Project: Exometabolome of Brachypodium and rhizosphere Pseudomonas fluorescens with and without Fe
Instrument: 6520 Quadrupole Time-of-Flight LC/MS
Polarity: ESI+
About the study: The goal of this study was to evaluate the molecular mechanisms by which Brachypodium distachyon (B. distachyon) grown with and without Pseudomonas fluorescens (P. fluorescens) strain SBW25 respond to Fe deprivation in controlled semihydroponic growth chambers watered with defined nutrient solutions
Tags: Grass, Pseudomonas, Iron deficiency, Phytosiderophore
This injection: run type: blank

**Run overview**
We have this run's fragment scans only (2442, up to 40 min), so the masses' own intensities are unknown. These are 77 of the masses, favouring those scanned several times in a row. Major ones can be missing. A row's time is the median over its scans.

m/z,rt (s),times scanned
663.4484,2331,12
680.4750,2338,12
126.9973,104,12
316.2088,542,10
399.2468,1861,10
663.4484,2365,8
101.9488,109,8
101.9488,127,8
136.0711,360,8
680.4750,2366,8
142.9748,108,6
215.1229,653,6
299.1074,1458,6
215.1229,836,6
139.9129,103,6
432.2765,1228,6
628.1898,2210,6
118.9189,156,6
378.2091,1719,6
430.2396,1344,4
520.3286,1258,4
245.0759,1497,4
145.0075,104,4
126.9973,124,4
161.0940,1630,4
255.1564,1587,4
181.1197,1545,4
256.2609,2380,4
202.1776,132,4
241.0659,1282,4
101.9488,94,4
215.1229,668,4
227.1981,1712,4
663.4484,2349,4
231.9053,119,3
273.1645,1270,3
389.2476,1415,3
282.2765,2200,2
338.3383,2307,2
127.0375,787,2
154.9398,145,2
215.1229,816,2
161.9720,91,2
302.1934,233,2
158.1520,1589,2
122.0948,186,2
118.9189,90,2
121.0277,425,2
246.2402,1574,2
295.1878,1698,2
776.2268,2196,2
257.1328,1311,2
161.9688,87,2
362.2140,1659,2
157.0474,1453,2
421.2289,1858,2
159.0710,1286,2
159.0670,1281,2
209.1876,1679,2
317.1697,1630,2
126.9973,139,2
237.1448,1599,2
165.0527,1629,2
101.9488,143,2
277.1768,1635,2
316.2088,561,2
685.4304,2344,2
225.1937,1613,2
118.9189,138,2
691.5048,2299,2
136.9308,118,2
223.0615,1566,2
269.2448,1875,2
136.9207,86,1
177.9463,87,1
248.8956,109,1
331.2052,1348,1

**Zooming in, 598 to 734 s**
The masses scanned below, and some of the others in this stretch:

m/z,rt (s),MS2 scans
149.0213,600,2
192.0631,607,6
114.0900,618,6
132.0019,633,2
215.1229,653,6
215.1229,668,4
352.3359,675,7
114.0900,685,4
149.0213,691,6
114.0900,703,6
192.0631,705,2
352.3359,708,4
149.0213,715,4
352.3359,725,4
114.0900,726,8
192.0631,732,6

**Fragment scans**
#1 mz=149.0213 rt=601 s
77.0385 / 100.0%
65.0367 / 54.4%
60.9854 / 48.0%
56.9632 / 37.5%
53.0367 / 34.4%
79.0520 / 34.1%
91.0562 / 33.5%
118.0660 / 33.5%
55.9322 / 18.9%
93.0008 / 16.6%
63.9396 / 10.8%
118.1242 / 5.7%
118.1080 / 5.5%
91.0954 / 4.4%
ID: Tentative composition C8H5O3+. A better scan would help confirm this. Some main peaks are unassigned, so the spectrum may be mixed.

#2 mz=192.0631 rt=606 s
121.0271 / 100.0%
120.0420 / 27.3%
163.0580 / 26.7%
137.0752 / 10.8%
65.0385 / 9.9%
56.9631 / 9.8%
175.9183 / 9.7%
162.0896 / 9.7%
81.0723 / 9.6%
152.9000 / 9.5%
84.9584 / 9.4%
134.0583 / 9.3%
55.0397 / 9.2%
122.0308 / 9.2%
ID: Tentative composition C10H10NO3+. A better scan would help confirm this. Confidence 0.81.
Peak assignments: m/z 134.0583 C8H8NO+ (loss of C2H2O2); m/z 121.0271 C7H5O2+ (loss of C3H5NO); m/z 65.0385 C5H5+

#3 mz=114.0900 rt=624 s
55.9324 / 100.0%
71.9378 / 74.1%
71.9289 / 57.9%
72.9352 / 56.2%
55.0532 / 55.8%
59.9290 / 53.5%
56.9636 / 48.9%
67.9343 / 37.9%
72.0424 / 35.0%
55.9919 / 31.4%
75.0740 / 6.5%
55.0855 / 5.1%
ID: The ion is C6H12NO+. A better scan would help confirm this. Some main peaks are unassigned, so the spectrum may be mixed.

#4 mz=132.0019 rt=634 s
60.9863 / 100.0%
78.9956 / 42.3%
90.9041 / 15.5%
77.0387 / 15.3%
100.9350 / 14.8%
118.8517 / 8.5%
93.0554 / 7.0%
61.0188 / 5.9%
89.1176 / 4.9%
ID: Likely inorganic or metal-containing ion. A better scan would help confirm this. Confidence 0.76.

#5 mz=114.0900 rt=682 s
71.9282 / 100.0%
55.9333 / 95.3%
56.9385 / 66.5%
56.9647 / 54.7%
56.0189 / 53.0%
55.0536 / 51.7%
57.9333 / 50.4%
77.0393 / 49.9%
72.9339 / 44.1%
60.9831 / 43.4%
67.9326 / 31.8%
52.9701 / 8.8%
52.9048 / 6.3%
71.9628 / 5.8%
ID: Likely inorganic or metal-containing ion. Confidence 0.80.

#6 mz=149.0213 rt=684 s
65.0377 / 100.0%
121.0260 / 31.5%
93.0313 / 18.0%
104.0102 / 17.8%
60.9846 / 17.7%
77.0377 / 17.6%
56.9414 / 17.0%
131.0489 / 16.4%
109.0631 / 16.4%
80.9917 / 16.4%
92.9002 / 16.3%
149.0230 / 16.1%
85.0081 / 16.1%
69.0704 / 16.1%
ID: Tentative composition C8H5O3+. Some main peaks are unassigned, so the spectrum may be mixed.

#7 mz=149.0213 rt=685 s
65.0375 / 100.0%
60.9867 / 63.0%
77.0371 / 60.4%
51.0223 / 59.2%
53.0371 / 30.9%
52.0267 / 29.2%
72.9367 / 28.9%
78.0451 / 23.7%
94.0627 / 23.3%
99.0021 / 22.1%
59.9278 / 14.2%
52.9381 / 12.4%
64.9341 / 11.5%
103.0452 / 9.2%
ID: Tentative composition C8H5O3+.

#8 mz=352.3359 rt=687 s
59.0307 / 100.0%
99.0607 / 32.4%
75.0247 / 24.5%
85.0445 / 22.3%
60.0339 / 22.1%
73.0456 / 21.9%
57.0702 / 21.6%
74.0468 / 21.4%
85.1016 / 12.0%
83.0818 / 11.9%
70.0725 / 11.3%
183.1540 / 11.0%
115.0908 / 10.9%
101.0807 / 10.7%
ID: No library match. No confident formula. Small ions: 101.0807 C3H9N4+, 57.0702 C4H9+.

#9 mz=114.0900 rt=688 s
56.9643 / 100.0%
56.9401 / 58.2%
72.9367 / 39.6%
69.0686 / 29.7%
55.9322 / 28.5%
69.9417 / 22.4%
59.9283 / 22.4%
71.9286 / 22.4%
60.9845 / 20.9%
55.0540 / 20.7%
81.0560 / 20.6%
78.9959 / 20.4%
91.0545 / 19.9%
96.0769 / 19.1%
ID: Tentative composition C6H12NO+. Some main peaks are unassigned, so the spectrum may be mixed.

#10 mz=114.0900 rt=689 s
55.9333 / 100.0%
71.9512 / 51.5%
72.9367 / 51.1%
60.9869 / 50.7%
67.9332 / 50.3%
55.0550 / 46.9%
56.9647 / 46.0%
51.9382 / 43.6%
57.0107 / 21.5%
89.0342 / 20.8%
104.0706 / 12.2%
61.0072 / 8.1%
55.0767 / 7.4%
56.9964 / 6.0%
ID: Tentative composition C6H12NO+. A better scan would help confirm this. Some main peaks are unassigned, so the spectrum may be mixed.

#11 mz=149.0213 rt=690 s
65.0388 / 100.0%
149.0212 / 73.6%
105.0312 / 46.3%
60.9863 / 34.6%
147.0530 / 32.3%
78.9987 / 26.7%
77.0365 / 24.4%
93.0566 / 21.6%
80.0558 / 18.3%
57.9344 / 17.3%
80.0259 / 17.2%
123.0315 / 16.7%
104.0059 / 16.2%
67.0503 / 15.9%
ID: Tentative composition C8H5O3+. A better scan would help confirm this. Some main peaks are unassigned, so the spectrum may be mixed.

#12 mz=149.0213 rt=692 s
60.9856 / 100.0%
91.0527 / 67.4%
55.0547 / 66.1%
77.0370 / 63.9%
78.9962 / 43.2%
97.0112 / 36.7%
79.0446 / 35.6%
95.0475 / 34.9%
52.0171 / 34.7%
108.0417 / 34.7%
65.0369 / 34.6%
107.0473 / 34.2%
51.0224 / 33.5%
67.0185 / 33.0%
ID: Tentative composition C8H5O3+. A better scan would help confirm this. Some main peaks are unassigned, so the spectrum may be mixed.

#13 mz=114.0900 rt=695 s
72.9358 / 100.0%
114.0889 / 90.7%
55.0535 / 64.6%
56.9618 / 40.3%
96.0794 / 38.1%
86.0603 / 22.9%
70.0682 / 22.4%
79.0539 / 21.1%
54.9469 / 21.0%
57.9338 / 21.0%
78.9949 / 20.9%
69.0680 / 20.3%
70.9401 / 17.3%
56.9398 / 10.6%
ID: The ion is C6H12NO+. A better scan would help confirm this. Some main peaks are unassigned, so the spectrum may be mixed.

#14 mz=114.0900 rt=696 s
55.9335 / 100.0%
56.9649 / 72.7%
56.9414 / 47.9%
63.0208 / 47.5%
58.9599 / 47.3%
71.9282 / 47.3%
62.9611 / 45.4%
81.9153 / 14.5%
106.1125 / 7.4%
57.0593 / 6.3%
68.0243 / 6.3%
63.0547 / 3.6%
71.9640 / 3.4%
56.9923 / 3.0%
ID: The ion is C6H12NO+. A better scan would help confirm this. Some main peaks are unassigned, so the spectrum may be mixed.

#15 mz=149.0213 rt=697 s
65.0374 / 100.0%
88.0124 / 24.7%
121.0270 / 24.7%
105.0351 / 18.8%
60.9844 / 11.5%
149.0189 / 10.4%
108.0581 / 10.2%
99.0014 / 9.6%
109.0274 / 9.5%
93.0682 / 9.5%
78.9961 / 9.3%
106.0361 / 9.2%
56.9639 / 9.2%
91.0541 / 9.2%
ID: Tentative composition C8H5O3+. Confidence 0.59.
Peak assignments: m/z 121.0270 C7H5O2+ (loss of CO); m/z 65.0374 C5H5+ (loss of C3O3)

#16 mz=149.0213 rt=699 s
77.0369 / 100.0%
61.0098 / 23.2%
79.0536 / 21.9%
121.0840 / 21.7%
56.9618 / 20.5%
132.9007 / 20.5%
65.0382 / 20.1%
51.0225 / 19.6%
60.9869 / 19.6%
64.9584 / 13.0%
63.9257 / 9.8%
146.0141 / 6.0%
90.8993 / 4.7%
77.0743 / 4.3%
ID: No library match. Formula candidates: C8H5O3+, score 0.45. Small ions: 65.0382 C5H5+, 51.0225 C4H3+.

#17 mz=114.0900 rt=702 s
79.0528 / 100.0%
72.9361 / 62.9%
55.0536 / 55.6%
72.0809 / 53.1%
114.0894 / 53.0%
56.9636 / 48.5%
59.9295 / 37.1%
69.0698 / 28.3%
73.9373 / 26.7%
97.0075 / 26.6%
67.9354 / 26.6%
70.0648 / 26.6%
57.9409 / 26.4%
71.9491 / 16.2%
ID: Ion C6H12NO+, likely [M+H]+ of C6H11NO; structure open.

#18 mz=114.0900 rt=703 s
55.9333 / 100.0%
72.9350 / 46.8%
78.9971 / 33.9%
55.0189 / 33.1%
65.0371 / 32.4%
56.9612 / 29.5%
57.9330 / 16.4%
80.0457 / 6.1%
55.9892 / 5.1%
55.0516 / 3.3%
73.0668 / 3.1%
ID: Tentative composition C6H12NO+. A better scan would help confirm this. Some main peaks are unassigned, so the spectrum may be mixed.

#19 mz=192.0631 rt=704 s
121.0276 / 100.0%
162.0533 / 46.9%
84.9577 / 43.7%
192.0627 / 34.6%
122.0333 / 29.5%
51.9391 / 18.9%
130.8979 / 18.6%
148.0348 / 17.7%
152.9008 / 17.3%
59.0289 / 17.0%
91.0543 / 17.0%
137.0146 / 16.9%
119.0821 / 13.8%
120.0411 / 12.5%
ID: Tentative composition C10H10NO3+. A better scan would help confirm this. Some main peaks are unassigned, so the spectrum may be mixed.

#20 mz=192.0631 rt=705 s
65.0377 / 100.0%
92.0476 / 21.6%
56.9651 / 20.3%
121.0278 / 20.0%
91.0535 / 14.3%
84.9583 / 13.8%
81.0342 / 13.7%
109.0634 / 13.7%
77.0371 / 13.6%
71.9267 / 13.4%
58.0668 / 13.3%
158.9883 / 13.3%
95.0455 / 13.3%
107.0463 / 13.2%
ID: Tentative composition C10H10NO3+. A better scan would help confirm this.

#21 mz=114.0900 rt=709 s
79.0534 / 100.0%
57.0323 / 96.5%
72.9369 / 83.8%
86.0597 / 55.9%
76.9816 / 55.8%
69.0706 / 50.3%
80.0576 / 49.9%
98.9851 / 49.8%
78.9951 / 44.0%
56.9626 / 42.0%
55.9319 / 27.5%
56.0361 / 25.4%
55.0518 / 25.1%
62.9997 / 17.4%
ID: Ion C6H12NO+, likely [M+H]+ of C6H11NO; structure open. Some main peaks are unassigned, so the spectrum may be mixed.

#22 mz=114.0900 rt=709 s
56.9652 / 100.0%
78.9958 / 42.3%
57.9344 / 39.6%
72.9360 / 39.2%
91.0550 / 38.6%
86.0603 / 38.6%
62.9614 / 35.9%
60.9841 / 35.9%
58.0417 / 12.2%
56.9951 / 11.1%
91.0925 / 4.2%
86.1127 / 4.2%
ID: The ion is C6H12NO+. A better scan would help confirm this. Some main peaks are unassigned, so the spectrum may be mixed.

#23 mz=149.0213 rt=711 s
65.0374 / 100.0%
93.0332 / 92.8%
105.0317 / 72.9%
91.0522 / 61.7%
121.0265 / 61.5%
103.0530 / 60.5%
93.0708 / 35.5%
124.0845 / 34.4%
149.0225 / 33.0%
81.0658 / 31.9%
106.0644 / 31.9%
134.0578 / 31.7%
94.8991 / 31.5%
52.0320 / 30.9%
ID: Tentative composition C8H5O3+. A better scan would help confirm this. Some main peaks are unassigned, so the spectrum may be mixed.

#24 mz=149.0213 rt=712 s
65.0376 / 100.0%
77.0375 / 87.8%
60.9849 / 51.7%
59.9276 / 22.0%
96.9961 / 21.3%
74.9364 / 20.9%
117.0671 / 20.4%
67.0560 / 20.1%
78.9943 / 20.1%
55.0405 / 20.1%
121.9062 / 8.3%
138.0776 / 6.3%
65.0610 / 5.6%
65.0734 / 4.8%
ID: Tentative composition C8H5O3+. A better scan would help confirm this. Some main peaks are unassigned, so the spectrum may be mixed.

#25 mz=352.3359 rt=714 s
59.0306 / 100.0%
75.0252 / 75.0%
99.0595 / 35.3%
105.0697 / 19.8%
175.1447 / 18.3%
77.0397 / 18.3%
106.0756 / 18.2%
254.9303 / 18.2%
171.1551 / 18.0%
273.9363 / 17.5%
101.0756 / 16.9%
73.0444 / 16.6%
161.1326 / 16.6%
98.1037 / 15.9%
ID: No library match. No confident formula. Small ions: 105.0697 C8H9+.

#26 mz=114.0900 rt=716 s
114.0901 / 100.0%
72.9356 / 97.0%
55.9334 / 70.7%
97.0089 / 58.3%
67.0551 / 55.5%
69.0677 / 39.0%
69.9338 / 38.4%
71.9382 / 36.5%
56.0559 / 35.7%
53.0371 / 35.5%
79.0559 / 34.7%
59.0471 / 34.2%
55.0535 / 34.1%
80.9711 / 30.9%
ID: Tentative composition C6H12NO+. Some main peaks are unassigned, so the spectrum may be mixed.

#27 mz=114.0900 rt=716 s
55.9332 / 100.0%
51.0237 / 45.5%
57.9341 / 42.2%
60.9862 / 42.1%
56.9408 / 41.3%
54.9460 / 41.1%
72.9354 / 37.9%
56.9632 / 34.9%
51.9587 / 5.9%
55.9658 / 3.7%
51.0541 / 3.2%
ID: Likely inorganic or metal-containing ion. Confidence 0.80.

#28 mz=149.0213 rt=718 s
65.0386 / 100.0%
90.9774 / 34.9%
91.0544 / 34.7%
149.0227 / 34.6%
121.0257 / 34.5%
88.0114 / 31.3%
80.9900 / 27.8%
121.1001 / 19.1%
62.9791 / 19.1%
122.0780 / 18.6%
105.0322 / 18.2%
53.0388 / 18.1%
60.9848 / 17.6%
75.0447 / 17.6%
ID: Tentative composition C8H5O3+. A better scan would help confirm this. Some main peaks are unassigned, so the spectrum may be mixed.

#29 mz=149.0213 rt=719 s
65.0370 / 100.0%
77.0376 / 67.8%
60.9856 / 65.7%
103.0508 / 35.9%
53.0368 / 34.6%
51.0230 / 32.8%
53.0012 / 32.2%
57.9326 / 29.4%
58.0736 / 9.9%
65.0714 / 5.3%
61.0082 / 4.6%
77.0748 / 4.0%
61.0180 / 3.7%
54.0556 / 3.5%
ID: Tentative composition C8H5O3+. Confidence 0.79.
Peak assignments: m/z 77.0376 C6H5+ (loss of C2O3); m/z 65.0370 C5H5+ (loss of C3O3); m/z 53.0012 C3HO+ (loss of C5H4O2); m/z 51.0230 C4H3+ (loss of C4H2O3)

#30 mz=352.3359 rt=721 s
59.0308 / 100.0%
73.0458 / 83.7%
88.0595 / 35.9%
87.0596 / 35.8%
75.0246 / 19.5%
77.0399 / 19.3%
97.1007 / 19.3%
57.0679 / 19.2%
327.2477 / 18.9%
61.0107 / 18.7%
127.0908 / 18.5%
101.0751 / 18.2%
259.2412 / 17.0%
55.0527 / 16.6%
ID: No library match. No confident formula. Small ions: 97.1007 C7H13+.

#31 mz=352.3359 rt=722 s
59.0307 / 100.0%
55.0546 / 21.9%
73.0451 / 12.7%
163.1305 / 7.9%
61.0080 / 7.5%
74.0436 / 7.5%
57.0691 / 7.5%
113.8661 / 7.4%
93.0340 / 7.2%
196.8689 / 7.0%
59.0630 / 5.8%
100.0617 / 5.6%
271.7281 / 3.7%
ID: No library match. No confident formula. Small ions: 57.0691 C4H9+, 55.0546 C4H7+.

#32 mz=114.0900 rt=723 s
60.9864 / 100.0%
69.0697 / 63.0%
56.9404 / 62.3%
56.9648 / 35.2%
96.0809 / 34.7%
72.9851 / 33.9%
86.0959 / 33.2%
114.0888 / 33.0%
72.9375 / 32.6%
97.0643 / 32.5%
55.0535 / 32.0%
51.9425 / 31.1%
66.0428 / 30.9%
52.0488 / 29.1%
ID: Ion C6H12NO+, likely [M+H]+ of C6H11NO; structure open. Some main peaks are unassigned, so the spectrum may be mixed.

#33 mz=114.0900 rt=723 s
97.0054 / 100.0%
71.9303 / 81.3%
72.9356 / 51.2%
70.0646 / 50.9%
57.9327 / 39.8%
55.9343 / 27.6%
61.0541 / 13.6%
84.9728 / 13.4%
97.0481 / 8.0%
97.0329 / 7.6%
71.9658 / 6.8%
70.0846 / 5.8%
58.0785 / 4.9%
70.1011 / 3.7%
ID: Tentative composition C6H12NO+. Some main peaks are unassigned, so the spectrum may be mixed.

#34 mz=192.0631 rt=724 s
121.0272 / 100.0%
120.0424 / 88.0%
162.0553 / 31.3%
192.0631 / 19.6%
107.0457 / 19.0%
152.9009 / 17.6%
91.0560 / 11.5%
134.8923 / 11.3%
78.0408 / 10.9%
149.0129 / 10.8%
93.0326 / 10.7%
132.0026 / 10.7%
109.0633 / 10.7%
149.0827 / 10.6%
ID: Ion C10H10NO3+, likely [M+H]+ of C10H9NO3; structure open. A better scan would help confirm this. Confidence 0.72.
Peak assignments: m/z 192.0631 precursor; m/z 121.0272 C7H5O2+ (loss of C3H5NO); m/z 120.0424 C7H6NO+ (loss of C3H4O2); m/z 109.0633 C7H9O+ (loss of C3HNO2); m/z 93.0326 C6H5O+ (loss of C4H5NO2)

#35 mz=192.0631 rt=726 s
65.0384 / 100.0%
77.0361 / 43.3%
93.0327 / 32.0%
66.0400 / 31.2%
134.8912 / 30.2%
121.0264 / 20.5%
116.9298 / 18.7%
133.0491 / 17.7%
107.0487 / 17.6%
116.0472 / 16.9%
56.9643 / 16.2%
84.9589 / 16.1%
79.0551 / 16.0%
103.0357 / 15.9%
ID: Tentative composition C10H10NO3+. A better scan would help confirm this. Some main peaks are unassigned, so the spectrum may be mixed.

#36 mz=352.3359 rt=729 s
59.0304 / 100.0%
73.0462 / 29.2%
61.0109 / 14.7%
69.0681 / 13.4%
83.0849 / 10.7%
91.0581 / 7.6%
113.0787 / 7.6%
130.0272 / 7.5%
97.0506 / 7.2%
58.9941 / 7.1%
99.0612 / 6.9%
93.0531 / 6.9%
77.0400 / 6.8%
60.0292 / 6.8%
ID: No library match. No confident formula. Small ions: 93.0531 C3H9O3+, 83.0849 C6H11+.

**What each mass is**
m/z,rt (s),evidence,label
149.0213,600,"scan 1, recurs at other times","tentatively C8H5O3+ (the spectrum may be mixed) (perhaps background, or a peak's tail)"
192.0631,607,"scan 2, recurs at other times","tentatively C10H10NO3+ (perhaps background, or a peak's tail)"
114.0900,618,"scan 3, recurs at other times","probably C6H12NO+ (the spectrum may be mixed) (perhaps background, or a peak's tail)"
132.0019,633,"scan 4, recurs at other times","probably an inorganic or metal-containing ion (perhaps background, or a peak's tail)"
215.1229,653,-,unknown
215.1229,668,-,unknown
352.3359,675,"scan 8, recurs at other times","unknown (perhaps background, or a peak's tail)"
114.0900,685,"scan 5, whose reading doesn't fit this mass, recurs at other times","unknown (perhaps background, or a peak's tail)"
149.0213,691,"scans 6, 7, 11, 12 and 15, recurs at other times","tentatively C8H5O3+ (the spectrum may be mixed) (perhaps background, or a peak's tail)"
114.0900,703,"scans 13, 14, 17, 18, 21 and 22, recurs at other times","probably C6H11NO [M+H]+ (perhaps background, or a peak's tail)"
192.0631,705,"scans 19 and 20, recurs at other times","tentatively C10H10NO3+ (the spectrum may be mixed) (perhaps background, or a peak's tail)"
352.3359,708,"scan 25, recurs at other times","unknown (perhaps background, or a peak's tail)"
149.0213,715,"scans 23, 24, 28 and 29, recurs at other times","tentatively C8H5O3+ (the spectrum may be mixed) (perhaps background, or a peak's tail)"
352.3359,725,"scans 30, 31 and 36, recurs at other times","unknown (perhaps background, or a peak's tail)"
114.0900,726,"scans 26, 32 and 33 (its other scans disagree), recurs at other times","probably C6H11NO [M+H]+ (the spectrum may be mixed) (perhaps background, or a peak's tail)"
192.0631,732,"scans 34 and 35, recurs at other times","probably C10H9NO3 [M+H]+ (perhaps background, or a peak's tail)"